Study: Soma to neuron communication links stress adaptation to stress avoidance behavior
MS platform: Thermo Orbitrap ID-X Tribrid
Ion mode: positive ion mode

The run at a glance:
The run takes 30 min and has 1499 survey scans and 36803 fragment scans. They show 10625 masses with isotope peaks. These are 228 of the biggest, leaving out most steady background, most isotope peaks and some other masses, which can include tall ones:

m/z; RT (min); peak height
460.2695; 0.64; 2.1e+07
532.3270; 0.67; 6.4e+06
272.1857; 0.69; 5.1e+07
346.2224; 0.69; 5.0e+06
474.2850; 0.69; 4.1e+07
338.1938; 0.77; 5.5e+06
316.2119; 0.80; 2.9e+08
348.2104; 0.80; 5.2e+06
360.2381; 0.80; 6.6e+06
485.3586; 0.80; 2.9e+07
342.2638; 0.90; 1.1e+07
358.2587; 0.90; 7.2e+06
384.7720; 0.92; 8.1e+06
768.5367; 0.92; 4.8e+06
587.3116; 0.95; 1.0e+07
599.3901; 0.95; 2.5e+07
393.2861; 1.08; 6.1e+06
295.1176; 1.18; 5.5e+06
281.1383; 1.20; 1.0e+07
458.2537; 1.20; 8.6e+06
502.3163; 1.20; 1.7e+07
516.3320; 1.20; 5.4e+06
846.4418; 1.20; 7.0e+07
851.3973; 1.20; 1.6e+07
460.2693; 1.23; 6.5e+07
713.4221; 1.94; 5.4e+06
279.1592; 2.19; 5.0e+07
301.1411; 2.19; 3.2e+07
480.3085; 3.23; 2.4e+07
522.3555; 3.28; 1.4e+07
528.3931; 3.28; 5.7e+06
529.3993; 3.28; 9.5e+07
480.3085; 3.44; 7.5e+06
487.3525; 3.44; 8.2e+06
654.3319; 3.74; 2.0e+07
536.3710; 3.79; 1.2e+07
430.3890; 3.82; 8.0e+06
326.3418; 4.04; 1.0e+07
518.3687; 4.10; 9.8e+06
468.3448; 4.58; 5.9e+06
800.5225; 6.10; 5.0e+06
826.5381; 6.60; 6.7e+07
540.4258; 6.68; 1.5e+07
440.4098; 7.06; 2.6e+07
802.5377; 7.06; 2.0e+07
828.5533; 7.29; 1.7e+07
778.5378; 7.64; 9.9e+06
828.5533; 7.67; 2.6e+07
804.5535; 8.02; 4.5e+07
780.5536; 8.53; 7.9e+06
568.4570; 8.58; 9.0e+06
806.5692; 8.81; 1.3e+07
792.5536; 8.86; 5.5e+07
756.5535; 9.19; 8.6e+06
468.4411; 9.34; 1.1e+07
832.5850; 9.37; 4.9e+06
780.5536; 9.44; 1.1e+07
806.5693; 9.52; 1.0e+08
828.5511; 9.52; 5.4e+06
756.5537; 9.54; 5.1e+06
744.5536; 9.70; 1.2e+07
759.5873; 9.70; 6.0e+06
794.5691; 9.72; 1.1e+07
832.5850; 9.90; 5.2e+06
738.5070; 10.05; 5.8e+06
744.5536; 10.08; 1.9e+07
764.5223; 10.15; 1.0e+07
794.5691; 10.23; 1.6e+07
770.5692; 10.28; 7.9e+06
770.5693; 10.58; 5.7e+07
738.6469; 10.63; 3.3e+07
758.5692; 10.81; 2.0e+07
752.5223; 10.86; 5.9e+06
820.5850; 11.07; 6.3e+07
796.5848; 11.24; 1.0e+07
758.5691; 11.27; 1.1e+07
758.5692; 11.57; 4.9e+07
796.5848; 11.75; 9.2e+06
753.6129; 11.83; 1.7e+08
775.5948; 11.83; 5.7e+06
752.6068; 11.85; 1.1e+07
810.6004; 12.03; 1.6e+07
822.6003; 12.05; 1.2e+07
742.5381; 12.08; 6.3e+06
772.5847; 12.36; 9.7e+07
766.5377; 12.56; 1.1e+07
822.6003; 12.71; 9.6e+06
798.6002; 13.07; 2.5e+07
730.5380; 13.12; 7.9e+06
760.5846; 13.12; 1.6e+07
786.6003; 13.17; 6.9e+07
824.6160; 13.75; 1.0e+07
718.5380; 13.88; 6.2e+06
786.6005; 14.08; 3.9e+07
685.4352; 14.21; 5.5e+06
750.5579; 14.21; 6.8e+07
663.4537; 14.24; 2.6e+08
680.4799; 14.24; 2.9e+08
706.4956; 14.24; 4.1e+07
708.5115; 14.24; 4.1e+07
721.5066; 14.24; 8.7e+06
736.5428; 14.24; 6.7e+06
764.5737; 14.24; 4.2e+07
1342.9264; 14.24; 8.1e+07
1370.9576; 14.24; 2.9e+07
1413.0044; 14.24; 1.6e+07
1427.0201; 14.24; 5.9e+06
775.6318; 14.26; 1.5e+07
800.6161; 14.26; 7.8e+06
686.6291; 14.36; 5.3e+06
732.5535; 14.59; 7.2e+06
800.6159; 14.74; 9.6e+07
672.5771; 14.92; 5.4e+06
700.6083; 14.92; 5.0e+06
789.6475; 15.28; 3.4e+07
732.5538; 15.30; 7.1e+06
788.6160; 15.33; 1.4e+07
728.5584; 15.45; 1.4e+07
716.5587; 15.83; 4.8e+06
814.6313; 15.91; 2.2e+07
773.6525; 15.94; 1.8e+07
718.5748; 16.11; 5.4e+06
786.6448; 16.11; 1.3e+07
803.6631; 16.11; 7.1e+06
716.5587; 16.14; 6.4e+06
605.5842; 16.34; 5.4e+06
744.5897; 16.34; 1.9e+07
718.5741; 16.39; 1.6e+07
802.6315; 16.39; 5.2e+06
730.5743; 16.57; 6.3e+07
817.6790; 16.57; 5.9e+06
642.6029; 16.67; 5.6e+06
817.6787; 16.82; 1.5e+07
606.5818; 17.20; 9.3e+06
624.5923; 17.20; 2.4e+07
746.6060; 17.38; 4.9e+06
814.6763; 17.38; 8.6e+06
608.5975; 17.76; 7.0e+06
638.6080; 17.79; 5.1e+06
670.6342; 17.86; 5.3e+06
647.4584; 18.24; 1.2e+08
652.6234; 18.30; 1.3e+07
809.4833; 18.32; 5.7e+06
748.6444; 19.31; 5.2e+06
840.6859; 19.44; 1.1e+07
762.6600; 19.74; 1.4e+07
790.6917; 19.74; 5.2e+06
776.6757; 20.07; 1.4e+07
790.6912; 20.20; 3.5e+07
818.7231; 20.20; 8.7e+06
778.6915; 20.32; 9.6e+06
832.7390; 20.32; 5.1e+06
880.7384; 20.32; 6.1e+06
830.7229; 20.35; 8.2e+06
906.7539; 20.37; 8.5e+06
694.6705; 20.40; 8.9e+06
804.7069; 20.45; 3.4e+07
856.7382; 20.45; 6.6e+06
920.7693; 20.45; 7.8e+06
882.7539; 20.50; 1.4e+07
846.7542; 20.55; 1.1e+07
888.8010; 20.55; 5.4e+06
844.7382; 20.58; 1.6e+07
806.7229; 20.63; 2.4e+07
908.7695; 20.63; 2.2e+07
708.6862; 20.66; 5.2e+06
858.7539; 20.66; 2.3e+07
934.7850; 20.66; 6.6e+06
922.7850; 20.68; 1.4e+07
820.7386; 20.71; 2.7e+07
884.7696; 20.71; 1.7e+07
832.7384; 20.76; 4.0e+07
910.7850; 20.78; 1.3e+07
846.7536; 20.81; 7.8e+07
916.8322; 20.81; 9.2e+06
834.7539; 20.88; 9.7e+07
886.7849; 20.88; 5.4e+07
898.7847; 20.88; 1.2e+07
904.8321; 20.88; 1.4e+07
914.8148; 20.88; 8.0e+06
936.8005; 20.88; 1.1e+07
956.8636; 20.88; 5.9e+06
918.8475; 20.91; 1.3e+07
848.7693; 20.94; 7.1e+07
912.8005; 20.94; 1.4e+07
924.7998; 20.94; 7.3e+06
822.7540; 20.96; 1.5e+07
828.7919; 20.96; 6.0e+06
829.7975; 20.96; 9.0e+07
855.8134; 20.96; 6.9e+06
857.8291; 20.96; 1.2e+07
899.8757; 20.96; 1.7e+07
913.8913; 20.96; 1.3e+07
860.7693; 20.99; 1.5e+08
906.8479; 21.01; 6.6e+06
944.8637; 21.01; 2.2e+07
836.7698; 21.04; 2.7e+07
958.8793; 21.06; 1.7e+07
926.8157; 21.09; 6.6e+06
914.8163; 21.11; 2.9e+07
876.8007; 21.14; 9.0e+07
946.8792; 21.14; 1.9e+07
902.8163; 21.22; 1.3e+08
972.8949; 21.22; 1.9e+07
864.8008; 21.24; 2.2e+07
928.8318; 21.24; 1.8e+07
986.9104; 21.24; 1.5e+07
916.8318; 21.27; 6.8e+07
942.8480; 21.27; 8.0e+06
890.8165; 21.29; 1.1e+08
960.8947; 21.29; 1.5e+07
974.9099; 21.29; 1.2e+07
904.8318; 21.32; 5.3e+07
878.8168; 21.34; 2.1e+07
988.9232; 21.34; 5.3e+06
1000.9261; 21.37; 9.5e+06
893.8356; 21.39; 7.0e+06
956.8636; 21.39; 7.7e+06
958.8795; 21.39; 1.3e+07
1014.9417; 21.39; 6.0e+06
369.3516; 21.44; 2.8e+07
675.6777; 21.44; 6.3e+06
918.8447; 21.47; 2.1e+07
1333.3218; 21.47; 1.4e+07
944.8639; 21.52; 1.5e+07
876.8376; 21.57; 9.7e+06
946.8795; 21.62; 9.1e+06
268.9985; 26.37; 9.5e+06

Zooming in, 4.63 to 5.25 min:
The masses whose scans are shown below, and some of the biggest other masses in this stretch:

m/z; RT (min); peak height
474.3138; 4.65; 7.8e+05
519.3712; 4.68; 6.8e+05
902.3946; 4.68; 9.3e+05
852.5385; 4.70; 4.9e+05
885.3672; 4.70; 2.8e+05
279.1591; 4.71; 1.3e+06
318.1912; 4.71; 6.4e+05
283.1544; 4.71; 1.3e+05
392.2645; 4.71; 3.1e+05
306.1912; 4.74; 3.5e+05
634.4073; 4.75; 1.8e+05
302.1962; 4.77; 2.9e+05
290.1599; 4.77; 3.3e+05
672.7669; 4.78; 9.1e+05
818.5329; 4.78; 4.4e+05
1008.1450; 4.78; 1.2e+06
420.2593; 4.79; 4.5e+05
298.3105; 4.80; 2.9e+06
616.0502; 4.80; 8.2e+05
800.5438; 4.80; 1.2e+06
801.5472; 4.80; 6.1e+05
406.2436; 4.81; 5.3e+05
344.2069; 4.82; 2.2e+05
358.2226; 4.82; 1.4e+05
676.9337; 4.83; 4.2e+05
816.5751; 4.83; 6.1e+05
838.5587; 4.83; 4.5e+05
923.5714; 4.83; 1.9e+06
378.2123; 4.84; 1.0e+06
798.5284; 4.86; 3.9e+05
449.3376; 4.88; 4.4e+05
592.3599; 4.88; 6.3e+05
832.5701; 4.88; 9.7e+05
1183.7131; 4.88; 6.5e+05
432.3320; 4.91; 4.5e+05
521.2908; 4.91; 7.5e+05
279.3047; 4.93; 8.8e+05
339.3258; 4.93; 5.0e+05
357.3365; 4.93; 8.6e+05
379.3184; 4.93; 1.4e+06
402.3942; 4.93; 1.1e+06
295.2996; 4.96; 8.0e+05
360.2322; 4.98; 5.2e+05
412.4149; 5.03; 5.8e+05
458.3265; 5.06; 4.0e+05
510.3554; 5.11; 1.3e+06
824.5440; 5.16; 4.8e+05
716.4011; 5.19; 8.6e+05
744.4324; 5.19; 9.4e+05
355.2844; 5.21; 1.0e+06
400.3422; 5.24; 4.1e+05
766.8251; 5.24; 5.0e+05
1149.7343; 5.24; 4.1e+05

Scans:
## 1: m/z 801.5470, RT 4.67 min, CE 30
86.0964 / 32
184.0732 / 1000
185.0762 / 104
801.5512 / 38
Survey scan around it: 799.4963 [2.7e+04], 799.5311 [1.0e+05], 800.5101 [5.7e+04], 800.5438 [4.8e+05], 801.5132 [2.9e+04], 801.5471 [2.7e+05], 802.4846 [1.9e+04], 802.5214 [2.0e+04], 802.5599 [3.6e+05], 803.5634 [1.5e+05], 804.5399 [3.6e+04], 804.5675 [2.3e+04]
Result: Ion formula probably C43H79NO10P+.

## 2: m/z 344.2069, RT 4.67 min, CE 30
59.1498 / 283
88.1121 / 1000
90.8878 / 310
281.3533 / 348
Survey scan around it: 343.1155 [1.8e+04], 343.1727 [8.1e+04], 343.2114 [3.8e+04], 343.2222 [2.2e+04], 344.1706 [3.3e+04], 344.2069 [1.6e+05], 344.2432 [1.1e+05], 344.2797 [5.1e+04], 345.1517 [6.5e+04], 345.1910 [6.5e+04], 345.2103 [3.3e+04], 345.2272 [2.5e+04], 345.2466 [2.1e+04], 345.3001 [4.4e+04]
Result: Ion formula probably C17H30NO6+. This scan alone may not settle the call. The spectrum may be mixed.
Peaks: 88.1121 C5H14N+

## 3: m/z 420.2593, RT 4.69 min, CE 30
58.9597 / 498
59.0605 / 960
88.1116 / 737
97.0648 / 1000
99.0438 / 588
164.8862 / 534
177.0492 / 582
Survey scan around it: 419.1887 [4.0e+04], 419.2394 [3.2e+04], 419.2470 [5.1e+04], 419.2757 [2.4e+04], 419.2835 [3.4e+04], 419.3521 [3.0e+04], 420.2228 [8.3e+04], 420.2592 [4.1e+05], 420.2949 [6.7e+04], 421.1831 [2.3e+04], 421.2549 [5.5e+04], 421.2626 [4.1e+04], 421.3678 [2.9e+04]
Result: Ion formula probably C20H38NO8+. This scan alone may not settle the call.

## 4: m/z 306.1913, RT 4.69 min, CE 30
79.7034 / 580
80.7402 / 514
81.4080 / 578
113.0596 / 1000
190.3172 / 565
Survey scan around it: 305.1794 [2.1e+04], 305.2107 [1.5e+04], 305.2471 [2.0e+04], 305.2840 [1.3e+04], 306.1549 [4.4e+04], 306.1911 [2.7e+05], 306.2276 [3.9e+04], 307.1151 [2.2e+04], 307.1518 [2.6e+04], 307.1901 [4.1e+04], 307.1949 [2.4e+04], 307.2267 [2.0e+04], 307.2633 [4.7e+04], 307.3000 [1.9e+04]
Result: Ion formula probably C14H28NO6+. This scan alone may not settle the call. Much of the strong signal is not assigned to this ion.

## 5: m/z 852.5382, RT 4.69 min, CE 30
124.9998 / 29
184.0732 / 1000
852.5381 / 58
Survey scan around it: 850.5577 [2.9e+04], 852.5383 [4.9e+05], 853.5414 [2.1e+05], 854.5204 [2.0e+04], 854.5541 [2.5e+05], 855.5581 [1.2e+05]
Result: Ion formula probably C46H79NO11P+. Class: Glycerophospholipids.
Peaks: 184.0732 C5H15NO4P+; 852.5381 C46H79NO11P+ (precursor)

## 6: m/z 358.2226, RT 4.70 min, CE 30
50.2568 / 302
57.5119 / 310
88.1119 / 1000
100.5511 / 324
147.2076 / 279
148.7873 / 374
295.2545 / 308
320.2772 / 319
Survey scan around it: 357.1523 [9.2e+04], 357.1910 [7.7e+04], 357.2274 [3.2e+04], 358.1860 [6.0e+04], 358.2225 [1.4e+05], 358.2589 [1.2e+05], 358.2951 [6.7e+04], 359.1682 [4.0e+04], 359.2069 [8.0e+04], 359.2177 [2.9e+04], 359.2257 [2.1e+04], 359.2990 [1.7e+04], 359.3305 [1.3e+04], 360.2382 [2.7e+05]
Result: Ion formula probably C18H32NO6+. This scan alone may not settle the call. Much of the strong signal is not assigned to this ion. The spectrum may be mixed.

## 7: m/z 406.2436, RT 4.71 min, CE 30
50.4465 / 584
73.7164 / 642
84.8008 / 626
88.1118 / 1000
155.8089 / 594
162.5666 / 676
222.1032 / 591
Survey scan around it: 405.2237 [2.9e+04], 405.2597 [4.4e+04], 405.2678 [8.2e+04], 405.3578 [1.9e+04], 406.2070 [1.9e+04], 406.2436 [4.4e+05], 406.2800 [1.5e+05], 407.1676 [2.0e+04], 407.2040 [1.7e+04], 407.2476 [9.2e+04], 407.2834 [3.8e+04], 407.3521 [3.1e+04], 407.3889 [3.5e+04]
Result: Ion formula probably C19H36NO8+. This scan alone may not settle the call. Much of the strong signal is not assigned to this ion.

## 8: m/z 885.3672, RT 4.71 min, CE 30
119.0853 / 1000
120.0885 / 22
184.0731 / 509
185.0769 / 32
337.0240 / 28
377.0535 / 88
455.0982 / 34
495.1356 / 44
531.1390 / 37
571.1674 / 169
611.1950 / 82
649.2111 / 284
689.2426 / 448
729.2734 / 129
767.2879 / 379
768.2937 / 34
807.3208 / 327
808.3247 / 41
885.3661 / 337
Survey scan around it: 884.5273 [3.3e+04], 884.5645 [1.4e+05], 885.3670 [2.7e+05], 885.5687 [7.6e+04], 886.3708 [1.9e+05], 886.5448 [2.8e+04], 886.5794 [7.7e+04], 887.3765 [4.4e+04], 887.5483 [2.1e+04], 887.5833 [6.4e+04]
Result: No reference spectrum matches. No formula scored well. Losses from the precursor: C6H6 to 807.3208. Low-mass fragments fit 119.0853 C9H11+.

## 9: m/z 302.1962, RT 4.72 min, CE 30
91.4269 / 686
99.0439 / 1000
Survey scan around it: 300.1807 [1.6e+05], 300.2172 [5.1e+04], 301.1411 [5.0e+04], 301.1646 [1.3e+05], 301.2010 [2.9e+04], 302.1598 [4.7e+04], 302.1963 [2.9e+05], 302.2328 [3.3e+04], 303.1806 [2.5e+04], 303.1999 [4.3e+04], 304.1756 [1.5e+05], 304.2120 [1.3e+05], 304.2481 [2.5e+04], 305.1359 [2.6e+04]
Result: Ion formula probably C15H28NO5+. This scan alone may not settle the call.
Peaks: 99.0439 C5H7O2+

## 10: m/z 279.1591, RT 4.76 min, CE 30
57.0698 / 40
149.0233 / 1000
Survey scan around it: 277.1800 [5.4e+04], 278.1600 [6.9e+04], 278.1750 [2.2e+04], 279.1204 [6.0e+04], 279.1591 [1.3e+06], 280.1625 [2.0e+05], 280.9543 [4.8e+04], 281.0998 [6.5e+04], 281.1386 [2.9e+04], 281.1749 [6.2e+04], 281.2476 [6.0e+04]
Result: [M+H]+ of C16H22O4; a weak lead is Dibutyl phthalate, CCCCOC(=O)c1ccccc1C(=O)OCCCC or something close to it. Class: Benzene and substituted derivatives.
Peaks: 57.0698 C4H9+; 149.0233 C8H5O3+

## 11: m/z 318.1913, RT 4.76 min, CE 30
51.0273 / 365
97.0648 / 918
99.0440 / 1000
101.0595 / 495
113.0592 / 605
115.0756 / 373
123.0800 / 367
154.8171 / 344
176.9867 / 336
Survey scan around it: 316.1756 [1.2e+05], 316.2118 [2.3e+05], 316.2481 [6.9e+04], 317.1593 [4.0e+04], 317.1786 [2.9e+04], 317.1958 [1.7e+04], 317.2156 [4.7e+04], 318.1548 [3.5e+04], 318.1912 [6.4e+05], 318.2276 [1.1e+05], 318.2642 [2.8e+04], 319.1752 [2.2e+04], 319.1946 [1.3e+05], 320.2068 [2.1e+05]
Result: Ion formula probably C15H28NO6+.
Peaks: 97.0648 C6H9O+; 99.0440 C5H7O2+; 101.0595 C5H9O2+; 113.0592 C6H9O2+; 115.0756 C6H11O2+; 123.0800 C8H11O+

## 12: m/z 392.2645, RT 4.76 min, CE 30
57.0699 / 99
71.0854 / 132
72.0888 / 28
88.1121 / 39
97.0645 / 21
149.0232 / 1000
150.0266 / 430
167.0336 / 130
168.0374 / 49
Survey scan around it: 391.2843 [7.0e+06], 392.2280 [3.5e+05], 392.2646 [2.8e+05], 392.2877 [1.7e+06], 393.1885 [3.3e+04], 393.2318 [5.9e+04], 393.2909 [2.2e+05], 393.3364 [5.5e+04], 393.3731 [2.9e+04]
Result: Ion formula probably C19H38NO7+. Another ion of the same compound would help confirm this. The spectrum may be mixed.
Peaks: 57.0699 C4H9+; 71.0854 C5H11+; 149.0232 C8H5O3+; 167.0336 C8H7O4+

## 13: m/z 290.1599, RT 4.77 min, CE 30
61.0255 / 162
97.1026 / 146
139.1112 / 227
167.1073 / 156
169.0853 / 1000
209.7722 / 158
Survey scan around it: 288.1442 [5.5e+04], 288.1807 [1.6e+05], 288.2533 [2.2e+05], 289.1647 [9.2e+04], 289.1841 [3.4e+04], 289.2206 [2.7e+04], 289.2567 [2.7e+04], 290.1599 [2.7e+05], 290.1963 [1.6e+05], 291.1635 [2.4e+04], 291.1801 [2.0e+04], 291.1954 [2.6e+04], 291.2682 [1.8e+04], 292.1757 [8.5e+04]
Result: The ion is C13H24NO6+. This scan alone may not settle the call.
Peaks: 139.1112 C9H15O+; 167.1073 C10H15O2+; 169.0853 C9H13O3+

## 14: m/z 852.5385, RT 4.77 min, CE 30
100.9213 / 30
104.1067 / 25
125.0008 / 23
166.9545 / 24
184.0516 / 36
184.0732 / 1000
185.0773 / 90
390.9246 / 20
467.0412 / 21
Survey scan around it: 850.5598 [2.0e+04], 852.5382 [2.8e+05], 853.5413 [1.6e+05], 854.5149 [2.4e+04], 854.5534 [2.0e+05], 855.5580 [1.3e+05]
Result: Ion formula probably C46H79NO11P+.
Peaks: 184.0732 C5H15NO4P+
Structure candidates for C46H78NO11P [M+H]+, most likely first: CCCCCC=CCC=CCC=CCCCCC(=O)OCC(COP(=O)([O-])OCC[N+](C)(C)C)OC(=O)CCCC=CCC1C(O)CC(=O)C1C=CC(O)CCCCC 9%; CCCCCC=CCC=CCC=CCCCCC(=O)OC(COC(=O)CCCC=CCC1C(=O)CC(O)C1C=CC(O)CCCCC)COP(=O)([O-])OCC[N+](C)(C)C 5%; none of these 86%

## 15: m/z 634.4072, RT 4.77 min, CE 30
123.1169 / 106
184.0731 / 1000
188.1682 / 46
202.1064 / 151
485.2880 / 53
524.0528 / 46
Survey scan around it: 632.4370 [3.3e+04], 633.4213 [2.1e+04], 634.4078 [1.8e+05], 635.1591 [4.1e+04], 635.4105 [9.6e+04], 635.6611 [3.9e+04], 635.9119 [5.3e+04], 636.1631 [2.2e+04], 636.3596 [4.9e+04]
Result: C32H61NO9P+; most likely C32H60NO9P as [M+H]+. No structure assigned. Class: Glycerophospholipids.
Peaks: 123.1169 C9H15+; 184.0731 C5H15NO4P+; 202.1064 C9H16NO4+; 485.2880 C22H46O9P+

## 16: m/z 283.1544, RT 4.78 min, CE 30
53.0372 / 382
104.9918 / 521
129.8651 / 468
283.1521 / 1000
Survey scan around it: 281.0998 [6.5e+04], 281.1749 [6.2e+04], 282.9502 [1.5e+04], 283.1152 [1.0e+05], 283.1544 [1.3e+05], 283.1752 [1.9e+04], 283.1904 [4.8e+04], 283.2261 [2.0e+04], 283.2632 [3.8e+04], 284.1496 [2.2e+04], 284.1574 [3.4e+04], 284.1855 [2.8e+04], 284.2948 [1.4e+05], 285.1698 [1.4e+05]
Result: Ion formula probably C15H23O5+. This scan alone may not settle the call. The spectrum may be mixed.

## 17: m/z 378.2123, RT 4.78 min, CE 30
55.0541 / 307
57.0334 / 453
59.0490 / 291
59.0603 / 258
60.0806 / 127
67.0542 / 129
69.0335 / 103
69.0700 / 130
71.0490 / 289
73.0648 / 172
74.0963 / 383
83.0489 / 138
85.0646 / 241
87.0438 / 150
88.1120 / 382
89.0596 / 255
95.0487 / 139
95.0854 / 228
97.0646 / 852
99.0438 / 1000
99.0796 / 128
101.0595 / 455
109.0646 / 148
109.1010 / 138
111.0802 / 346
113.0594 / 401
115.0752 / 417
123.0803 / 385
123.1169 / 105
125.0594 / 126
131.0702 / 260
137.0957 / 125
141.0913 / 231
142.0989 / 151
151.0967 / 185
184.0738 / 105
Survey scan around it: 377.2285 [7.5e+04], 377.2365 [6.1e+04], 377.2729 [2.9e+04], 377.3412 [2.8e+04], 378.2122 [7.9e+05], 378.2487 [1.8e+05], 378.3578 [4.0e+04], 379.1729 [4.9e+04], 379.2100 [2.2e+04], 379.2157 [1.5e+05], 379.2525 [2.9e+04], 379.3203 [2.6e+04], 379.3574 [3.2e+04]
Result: Ion formula probably C17H32NO8+. This scan alone may not settle the call.
Peaks: 55.0541 C4H7+; 57.0334 C3H5O+; 59.0490 C3H7O+; 67.0542 C5H7+; 69.0335 C4H5O+; 69.0700 C5H9+; 71.0490 C4H7O+; 73.0648 C4H9O+; 83.0489 C5H7O+; 85.0646 C5H9O+; 87.0438 C4H7O2+; 89.0596 C4H9O2+; 95.0487 C6H7O+; 95.0854 C7H11+; 97.0646 C6H9O+; 99.0438 C5H7O2+; 99.0796 C6H11O+; 101.0595 C5H9O2+; 109.0646 C7H9O+; 109.1010 C8H13+; 111.0802 C7H11O+; 113.0594 C6H9O2+; 115.0752 C6H11O2+; 123.0803 C8H11O+; 123.1169 C9H15+; 125.0594 C7H9O2+; 131.0702 C6H11O3+; 137.0957 C9H13O+; 141.0913 C8H13O2+; 151.0967 C6H15O4+

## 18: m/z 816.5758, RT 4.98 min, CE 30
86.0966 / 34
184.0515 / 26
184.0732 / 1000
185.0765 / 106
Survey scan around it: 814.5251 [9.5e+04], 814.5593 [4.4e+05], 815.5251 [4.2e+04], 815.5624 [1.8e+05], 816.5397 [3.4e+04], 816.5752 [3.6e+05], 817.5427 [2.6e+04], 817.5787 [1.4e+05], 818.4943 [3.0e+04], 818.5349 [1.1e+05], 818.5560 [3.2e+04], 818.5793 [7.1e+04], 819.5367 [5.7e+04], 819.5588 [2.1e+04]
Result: Likely the lipid PC 36:3;O2 (C44H82NO10P, [M+H]+).
Peaks: 184.0732 C5H15NO4P+

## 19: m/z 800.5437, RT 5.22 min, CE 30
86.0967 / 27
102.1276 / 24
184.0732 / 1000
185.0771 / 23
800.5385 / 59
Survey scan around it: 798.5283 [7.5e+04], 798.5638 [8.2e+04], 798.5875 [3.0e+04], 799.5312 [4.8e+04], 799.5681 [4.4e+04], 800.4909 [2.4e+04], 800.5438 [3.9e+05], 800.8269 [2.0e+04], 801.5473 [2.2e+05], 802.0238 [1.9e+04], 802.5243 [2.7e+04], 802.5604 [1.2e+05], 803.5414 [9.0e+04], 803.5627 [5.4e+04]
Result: C43H79NO10P+; most likely C43H78NO10P as [M+H]+. No structure assigned. Class: Glycerophospholipids.
Peaks: 184.0732 C5H15NO4P+; 800.5385 C43H79NO10P+ (precursor)

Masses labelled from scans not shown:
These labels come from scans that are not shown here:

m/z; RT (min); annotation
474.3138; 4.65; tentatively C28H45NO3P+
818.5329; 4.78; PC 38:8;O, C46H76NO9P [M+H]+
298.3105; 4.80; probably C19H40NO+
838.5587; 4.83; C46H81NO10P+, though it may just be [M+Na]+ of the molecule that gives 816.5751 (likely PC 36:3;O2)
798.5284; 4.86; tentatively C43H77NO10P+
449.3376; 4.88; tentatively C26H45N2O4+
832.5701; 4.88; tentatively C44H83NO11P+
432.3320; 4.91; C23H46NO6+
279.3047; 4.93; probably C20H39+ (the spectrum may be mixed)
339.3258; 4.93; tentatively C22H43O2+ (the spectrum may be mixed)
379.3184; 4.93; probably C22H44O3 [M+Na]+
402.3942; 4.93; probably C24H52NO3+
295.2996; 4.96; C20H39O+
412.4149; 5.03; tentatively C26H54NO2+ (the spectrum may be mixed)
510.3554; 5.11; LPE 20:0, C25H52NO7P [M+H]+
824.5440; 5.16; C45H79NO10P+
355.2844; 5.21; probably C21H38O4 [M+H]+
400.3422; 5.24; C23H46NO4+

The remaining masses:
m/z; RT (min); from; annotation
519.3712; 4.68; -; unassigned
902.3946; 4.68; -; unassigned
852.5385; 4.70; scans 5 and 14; tentatively C46H79NO11P+
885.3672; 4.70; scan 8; unassigned
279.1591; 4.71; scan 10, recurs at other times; tentatively Dibutyl phthalate or an isomer, C16H22O4 [M+H]+, usually a lab contaminant (perhaps background, or a peak's tail)
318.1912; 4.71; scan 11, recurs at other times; tentatively C15H28NO6+ (perhaps background, or a peak's tail)
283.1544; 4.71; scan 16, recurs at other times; tentatively C15H23O5+ (the spectrum may be mixed) (perhaps background, or a peak's tail)
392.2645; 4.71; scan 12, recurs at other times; tentatively C19H38NO7+ (the spectrum may be mixed) (perhaps background, or a peak's tail)
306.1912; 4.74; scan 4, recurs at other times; tentatively C14H28NO6+ (the spectrum may be mixed) (perhaps background, or a peak's tail)
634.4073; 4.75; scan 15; probably C32H60NO9P [M+H]+
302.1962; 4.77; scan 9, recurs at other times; tentatively C15H28NO5+ (perhaps background, or a peak's tail)
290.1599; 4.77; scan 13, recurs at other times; probably C13H24NO6+ (perhaps background, or a peak's tail)
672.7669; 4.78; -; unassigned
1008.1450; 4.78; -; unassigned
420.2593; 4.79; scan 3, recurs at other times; tentatively C20H38NO8+ (perhaps background, or a peak's tail)
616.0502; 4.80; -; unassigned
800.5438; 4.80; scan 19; probably C43H78NO10P [M+H]+
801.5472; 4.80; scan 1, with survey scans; probably an isotope peak of 800.5438
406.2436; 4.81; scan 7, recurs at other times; tentatively C19H36NO8+ (the spectrum may be mixed) (perhaps background, or a peak's tail)
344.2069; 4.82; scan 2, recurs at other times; tentatively C17H30NO6+ (the spectrum may be mixed) (perhaps background, or a peak's tail)
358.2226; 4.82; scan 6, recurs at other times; tentatively C18H32NO6+ (the spectrum may be mixed) (perhaps background, or a peak's tail)
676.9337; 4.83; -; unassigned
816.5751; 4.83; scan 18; likely PC 36:3;O2, C44H82NO10P [M+H]+
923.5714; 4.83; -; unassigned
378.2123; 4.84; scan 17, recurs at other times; tentatively C17H32NO8+ (perhaps background, or a peak's tail)
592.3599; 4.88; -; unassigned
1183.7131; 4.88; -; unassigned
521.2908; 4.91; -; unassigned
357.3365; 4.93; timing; probably [M+H]+ of the molecule that gives 379.3184 (C22H44O3)
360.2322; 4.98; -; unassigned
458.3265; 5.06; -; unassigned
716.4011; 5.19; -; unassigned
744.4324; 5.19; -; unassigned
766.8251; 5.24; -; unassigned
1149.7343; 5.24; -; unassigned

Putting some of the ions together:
- At 4.93 min, 2 masses probably come from one molecule, C22H44O3: 379.3184 [M+Na]+ and 357.3365 [M+H]+.